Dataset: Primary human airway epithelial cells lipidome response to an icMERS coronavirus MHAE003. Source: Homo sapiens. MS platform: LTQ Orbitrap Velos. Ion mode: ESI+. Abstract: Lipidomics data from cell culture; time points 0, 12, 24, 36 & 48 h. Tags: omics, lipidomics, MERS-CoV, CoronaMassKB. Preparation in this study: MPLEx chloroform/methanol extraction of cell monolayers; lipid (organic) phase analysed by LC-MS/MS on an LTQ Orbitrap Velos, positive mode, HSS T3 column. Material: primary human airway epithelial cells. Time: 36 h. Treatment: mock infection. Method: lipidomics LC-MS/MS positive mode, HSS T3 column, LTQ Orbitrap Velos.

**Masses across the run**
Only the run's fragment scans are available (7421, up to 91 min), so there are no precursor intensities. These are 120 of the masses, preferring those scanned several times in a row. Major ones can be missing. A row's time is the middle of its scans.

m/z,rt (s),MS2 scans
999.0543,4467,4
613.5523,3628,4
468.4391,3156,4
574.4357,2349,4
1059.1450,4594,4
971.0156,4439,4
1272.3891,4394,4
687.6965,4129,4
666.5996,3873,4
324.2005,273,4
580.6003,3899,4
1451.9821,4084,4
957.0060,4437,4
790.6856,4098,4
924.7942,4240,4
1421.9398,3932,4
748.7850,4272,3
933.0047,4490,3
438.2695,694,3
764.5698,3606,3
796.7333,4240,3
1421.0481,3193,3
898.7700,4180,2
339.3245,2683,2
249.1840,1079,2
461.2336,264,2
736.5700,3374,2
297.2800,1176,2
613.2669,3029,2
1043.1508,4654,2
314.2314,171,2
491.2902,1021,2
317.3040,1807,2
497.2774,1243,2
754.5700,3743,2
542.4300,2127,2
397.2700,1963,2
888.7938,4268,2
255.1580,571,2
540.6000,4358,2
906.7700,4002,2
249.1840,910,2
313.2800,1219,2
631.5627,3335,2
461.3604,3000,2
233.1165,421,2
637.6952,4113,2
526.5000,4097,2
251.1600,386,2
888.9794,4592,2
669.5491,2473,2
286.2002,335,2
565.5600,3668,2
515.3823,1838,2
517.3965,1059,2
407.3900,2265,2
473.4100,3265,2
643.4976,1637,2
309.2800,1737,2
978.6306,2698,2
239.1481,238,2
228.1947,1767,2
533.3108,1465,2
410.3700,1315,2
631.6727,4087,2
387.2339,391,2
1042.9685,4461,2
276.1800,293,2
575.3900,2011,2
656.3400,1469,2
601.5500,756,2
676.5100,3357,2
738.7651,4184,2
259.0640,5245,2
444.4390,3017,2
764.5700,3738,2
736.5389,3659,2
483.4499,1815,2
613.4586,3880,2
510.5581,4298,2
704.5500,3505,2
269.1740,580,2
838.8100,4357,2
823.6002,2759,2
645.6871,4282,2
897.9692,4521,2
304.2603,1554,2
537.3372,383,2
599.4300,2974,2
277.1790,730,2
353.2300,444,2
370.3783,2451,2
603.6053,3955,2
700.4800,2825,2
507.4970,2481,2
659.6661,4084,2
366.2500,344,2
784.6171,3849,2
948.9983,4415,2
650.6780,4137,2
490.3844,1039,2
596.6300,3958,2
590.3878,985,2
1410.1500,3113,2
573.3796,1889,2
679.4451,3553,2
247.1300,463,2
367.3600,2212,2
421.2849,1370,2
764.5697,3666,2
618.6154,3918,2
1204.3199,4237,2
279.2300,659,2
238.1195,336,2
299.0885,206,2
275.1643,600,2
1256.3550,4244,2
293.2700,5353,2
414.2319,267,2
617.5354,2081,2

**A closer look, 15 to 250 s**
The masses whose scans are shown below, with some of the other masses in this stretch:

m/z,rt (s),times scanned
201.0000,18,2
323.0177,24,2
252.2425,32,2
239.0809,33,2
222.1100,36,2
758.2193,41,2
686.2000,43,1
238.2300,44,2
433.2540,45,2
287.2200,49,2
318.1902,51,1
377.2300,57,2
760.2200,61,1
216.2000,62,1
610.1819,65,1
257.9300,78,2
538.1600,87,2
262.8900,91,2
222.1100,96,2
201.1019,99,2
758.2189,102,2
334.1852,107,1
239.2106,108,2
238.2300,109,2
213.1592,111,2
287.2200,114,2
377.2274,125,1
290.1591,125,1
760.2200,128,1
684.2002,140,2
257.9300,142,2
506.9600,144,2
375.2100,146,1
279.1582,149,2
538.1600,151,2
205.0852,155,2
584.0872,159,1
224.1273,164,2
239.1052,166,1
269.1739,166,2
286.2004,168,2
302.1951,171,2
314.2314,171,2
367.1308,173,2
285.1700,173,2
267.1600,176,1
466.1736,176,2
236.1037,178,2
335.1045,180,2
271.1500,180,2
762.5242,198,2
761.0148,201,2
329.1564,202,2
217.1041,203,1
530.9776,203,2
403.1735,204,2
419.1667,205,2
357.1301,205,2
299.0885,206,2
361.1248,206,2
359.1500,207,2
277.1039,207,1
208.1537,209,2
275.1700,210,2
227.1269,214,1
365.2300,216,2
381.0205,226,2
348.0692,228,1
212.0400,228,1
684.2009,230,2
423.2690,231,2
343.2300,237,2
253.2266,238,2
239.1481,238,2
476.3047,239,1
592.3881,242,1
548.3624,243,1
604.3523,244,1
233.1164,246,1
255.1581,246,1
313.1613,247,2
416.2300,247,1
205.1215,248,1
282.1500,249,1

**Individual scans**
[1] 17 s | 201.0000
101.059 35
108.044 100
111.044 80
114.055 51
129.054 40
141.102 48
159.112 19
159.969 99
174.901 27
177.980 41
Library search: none. No confident formula.

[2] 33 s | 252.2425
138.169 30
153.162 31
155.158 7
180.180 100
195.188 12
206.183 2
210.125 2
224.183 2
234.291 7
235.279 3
Composition C15H30N3+; not identified further. A better scan would help confirm this. Much of the strong signal is not assigned to this ion.

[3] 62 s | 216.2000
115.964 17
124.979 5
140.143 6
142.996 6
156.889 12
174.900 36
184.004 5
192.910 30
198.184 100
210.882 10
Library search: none. No confident formula.

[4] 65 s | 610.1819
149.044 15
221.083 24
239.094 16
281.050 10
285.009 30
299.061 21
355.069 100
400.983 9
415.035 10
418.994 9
Reads as siloxane background ion.

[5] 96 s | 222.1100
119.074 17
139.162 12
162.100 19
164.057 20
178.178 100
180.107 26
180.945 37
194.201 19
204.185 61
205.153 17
Ion formula probably C12H16NO3+. A better scan would help confirm this. Much of the strong signal is not assigned to this ion.

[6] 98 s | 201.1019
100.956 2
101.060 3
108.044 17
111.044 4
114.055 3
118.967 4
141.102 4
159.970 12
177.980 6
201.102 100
Tentatively 4,4`-Oxydianiline, Nc1ccc(Oc2ccc(N)cc2)cc1 or a related isomer (C12H12N2O, [M+H]+).

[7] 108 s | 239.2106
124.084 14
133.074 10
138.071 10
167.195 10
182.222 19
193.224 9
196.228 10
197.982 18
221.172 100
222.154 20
Composition C14H27N2O+; not identified further. A better scan would help confirm this. Much of the strong signal is not assigned to this ion.

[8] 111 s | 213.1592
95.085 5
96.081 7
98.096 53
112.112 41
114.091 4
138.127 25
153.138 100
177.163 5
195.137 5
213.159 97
Likely formula C11H20N2O2 ([M+H]+, ion C11H21N2O2+).
Fragment ions:
  95.085 C7H11+
  96.081 C6H10N+
  98.096 C6H12N+
  112.112 C7H14N+
  114.091 C6H12NO+
  138.127 C9H16N+
  153.138 C9H17N2+
  213.159 C11H21N2O2+ precursor

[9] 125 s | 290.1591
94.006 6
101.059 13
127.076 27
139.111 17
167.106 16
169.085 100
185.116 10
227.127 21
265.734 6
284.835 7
Likely formula C13H20O6 ([M+NH4]+, ion C13H24NO6+).
Fragment ions:
  101.059 C5H9O2+
  127.076 C7H11O2+
  139.111 C9H15O+
  167.106 C10H15O2+
  169.085 C9H13O3+
  185.116 C10H17O3+
  227.127 C12H19O4+

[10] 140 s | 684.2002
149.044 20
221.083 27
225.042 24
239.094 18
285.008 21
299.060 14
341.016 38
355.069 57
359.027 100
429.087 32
Reads as siloxane background ion.

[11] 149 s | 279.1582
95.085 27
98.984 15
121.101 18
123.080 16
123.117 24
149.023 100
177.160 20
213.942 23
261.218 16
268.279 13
Likely formula C16H22O4 ([M+H]+, ion C16H23O4+). Class: Benzene and substituted derivatives.
Fragment ions:
  95.085 C7H11+
  121.101 C9H13+
  123.080 C8H11O+
  123.117 C9H15+
  149.023 C8H5O3+
Chance of each structure for C16H22O4 [M+H]+:
  0.13 Dibutyl phthalate, CCCCOC(=O)c1ccccc1C(=O)OCCCC
  0.03 Diisobutyl phthalate, CC(C)COC(=O)c1ccccc1C(=O)OCC(C)C
  0.84 other

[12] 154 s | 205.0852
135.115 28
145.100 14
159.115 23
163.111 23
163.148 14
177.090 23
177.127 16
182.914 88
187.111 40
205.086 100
Ion formula probably C12H13O3+. Another ion of the same compound would help confirm this.

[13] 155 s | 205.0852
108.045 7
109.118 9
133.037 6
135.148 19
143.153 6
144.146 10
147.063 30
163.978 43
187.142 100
Ion formula probably C12H13O3+. Another ion of the same compound would help confirm this. Much of the strong signal is not assigned to this ion.

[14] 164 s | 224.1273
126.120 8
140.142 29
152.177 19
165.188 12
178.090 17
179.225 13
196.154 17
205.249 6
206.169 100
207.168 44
Ion formula probably C12H18NO3+. Much of the strong signal is not assigned to this ion.

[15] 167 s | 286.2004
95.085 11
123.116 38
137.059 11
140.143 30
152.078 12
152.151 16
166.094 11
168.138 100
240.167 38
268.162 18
Composition C15H28NO4+; not identified further. A better scan would help confirm this.
Fragment ions:
  95.085 C7H11+
  123.116 C9H15+
  137.059 C8H9O2+
  140.143 C9H18N+
  168.138 C10H18NO+

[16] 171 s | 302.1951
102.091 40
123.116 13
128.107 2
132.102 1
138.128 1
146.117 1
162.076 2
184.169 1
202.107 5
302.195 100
Tentatively CC1(C)CC(OC(=O)CCC(=O)O)CC(C)(C)N1CCO or a related isomer (C15H27NO5, [M+H]+).
Fragment ions:
  102.091 C5H12NO+
  123.116 C9H15+
  128.107 C7H14NO+
  162.076 C6H12NO4+
  202.107 C9H16NO4+
  302.195 C15H28NO5+ precursor

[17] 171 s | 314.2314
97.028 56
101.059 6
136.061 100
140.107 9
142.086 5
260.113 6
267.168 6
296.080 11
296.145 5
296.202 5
Ion formula probably C17H32NO4+. A better scan would help confirm this.

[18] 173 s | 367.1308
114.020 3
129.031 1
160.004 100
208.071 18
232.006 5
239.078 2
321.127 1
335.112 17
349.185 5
Tentatively COC(=O)C(NC(=O)Cc1ccccc1)C1NC(C(=O)O)C(C)(C)S1 (C17H22N2O5S, [M+H]+). A better scan would help confirm this.
Chance of each structure for C17H22N2O5S [M+H]+:
  0.67 COC(=O)C(NC(=O)Cc1ccccc1)C1NC(C(=O)O)C(C)(C)S1
  0.33 other

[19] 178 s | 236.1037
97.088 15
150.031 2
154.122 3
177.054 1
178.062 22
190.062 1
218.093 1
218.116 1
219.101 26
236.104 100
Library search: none. Formula candidates: C9H19NO4P+ 0.16; C14H15NNaO+ 0.09.

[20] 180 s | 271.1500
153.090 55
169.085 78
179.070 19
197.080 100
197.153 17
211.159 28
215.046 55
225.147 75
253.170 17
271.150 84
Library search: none. Formula candidates: C8H24N4O4P+ 0.13.

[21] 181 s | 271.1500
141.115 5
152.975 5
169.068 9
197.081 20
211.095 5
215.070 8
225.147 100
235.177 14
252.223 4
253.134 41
Ion formula probably C10H19N6O3+. Class: Carboxylic acids and derivatives.
Fragment ions:
  225.147 C9H17N6O+
Chance of each structure for C10H18N6O3 [M+H]+:
  0.13 CCNc1nc(NCC(=O)O)nc(NC(C)CO)n1 (in silico)
  0.87 other

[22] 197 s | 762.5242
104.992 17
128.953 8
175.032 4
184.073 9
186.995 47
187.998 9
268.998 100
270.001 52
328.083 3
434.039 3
Ion formula probably C40H77NO10P+.

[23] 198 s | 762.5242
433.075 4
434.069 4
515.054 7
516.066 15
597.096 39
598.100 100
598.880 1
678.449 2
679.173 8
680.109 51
Ion formula probably C40H77NO10P+. Much of the strong signal is not assigned to this ion.

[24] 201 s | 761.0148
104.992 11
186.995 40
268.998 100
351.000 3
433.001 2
Probably not a sample metabolite as such: salt cluster ion, C18H27O18Na10+.

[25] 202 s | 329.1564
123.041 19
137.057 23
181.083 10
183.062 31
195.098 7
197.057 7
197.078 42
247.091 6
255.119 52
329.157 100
Likely formula C14H26O7 ([M+Na]+, ion C14H26NaO7+).
Fragment ions:
  123.041 C5H8NaO2+
  137.057 C6H10NaO2+
  181.083 C8H14NaO3+
  183.062 C7H12NaO4+
  195.098 C9H16NaO3+
  197.078 C8H14NaO4+
  255.119 C11H20NaO5+
  329.157 C14H26NaO7+ precursor

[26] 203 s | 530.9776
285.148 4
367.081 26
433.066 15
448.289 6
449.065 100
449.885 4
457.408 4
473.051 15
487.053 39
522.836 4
Probably not a sample metabolite as such: salt cluster ion, C12H18O12Na6K+. A better scan would help confirm this.

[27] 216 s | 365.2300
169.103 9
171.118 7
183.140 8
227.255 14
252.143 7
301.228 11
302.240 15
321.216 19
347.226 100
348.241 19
Ion formula probably C21H33O5+. Much of the strong signal is not assigned to this ion.

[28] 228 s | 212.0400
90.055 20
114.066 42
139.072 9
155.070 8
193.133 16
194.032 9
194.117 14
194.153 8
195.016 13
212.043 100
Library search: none. No confident formula.

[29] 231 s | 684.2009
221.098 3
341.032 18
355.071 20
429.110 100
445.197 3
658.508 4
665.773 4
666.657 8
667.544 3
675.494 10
Reads as siloxane background ion. A better scan would help confirm this.

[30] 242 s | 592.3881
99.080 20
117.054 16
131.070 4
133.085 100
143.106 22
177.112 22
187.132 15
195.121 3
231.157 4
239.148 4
Ion formula probably C26H58NO13+.
Fragment ions:
  99.080 C6H11O+
  117.054 C5H9O3+
  133.085 C6H13O3+
  143.106 C8H15O2+
  177.112 C8H17O4+
  187.132 C10H19O3+
  231.157 C12H23O4+
Chance of each structure for C26H54O13 [M+NH4]+:
  0.15 OCCOCCOCCOCCOCCOCCCCOCCOCCOCCOCCOCCOCCO
  0.85 other

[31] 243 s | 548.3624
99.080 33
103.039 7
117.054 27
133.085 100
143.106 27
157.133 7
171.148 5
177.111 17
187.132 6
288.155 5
Likely formula C24H50O12 ([M+NH4]+, ion C24H54NO12+). Class: Organooxygen compounds.
Fragment ions:
  99.080 C6H11O+
  103.039 C4H7O3+
  117.054 C5H9O3+
  133.085 C6H13O3+
  143.106 C8H15O2+
  177.111 C8H17O4+
  187.132 C10H19O3+

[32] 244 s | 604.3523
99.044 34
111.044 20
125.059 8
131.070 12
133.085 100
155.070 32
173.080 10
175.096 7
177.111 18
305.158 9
Likely formula C26H50O14 ([M+NH4]+, ion C26H54NO14+).
Fragment ions:
  99.044 C5H7O2+
  111.044 C6H7O2+
  125.059 C7H9O2+
  131.070 C6H11O3+
  133.085 C6H13O3+
  155.070 C8H11O3+
  173.080 C8H13O4+
  175.096 C8H15O4+
  177.111 C8H17O4+
  305.158 C14H25O7+

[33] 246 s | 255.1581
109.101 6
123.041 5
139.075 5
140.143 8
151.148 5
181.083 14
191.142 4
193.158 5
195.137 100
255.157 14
Likely formula C14H22O4 ([M+H]+, ion C14H23O4+).
Fragment ions:
  109.101 C8H13+
  139.075 C8H11O2+
  151.148 C11H19+
  191.142 C13H19O+
  193.158 C13H21O+
  195.137 C12H19O2+
  255.157 C14H23O4+ precursor

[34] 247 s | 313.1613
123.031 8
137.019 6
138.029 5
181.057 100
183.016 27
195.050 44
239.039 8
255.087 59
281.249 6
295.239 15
Ion formula probably C14H26NaO6+. A better scan would help confirm this. Much of the strong signal is not assigned to this ion.

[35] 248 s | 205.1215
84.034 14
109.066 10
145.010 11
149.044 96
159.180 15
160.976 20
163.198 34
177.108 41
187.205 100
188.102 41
Ion formula probably C13H17O2+. A better scan would help confirm this. Much of the strong signal is not assigned to this ion.

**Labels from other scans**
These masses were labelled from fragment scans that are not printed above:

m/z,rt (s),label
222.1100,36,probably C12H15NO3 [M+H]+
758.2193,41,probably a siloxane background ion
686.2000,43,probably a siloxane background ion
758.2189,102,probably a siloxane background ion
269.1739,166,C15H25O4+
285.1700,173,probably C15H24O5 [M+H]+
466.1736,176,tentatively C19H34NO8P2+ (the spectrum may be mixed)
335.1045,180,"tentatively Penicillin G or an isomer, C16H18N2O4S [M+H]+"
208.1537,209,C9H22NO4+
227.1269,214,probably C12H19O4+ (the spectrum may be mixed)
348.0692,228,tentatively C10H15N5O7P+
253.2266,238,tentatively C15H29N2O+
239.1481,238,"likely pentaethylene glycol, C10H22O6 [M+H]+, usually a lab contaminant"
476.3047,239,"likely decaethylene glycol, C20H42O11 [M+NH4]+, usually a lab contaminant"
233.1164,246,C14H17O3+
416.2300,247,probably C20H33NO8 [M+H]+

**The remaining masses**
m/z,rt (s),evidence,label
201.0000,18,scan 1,unassigned
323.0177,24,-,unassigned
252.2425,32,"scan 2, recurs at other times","probably C15H30N3+ (the spectrum may be mixed) (perhaps background, or a peak's tail)"
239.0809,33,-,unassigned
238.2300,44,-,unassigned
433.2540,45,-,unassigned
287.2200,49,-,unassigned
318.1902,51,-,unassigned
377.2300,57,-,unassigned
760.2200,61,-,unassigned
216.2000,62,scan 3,unassigned
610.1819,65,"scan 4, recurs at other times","probably a siloxane background ion (perhaps background, or a peak's tail)"
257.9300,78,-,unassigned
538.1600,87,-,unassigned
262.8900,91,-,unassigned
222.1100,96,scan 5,tentatively C12H16NO3+ (the spectrum may be mixed)
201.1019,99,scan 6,"tentatively 4,4`-Oxydianiline or an isomer, C12H12N2O [M+H]+, usually a lab contaminant"
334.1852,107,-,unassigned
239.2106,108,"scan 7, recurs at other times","probably C14H27N2O+ (the spectrum may be mixed) (perhaps background, or a peak's tail)"
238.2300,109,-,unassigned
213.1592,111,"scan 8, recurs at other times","probably C11H20N2O2 [M+H]+ (perhaps background, or a peak's tail)"
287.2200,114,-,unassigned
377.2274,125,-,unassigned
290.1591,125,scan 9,probably C13H20O6 [M+NH4]+
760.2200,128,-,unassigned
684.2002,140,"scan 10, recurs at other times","probably a siloxane background ion (perhaps background, or a peak's tail)"
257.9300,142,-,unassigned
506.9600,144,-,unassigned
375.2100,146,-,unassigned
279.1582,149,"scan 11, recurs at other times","probably C16H22O4 [M+H]+ (perhaps background, or a peak's tail)"
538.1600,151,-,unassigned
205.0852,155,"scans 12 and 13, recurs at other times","tentatively C12H13O3+ (perhaps background, or a peak's tail)"
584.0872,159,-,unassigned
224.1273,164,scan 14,tentatively C12H18NO3+ (the spectrum may be mixed)
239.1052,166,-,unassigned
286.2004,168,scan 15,probably C15H28NO4+
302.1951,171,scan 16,"tentatively CC1(C)CC(OC(=O)CCC(=O)O)CC(C)(C)N1CCO or an isomer, C15H27NO5 [M+H]+, usually a lab contaminant"
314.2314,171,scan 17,tentatively C17H32NO4+
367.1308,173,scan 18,"tentatively COC(=O)C(NC(=O)Cc1ccccc1)C1NC(C(=O)O)C(C)(C)S1, C17H22N2O5S [M+H]+"
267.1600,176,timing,probably [M+H-H2O]+ of the molecule that gives 285.1700 (C15H24O5)
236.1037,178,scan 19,unassigned
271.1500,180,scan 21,tentatively C10H19N6O3+
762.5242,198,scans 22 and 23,tentatively C40H77NO10P+
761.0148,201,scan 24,probably a salt cluster ion
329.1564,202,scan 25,probably C14H26O7 [M+Na]+
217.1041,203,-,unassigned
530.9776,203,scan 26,probably a salt cluster ion
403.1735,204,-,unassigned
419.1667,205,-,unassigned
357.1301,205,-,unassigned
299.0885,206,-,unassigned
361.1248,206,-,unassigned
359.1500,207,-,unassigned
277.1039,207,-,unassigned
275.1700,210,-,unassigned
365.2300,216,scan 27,tentatively C21H33O5+ (the spectrum may be mixed)
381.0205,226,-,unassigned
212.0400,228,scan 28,unassigned
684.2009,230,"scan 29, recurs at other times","probably a siloxane background ion (perhaps background, or a peak's tail)"
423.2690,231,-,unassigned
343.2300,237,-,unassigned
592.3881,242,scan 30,tentatively C26H58NO13+
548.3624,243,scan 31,probably C24H50O12 [M+NH4]+
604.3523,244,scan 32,probably C26H50O14 [M+NH4]+
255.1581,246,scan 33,probably C14H22O4 [M+H]+
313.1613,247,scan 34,tentatively C14H26NaO6+ (the spectrum may be mixed)
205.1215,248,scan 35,tentatively C13H17O2+ (the spectrum may be mixed)
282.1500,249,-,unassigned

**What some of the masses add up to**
- At 173 s, 2 masses probably come from one molecule, C15H24O5: 285.1700 [M+H]+ and 267.1600 [M+H-H2O]+.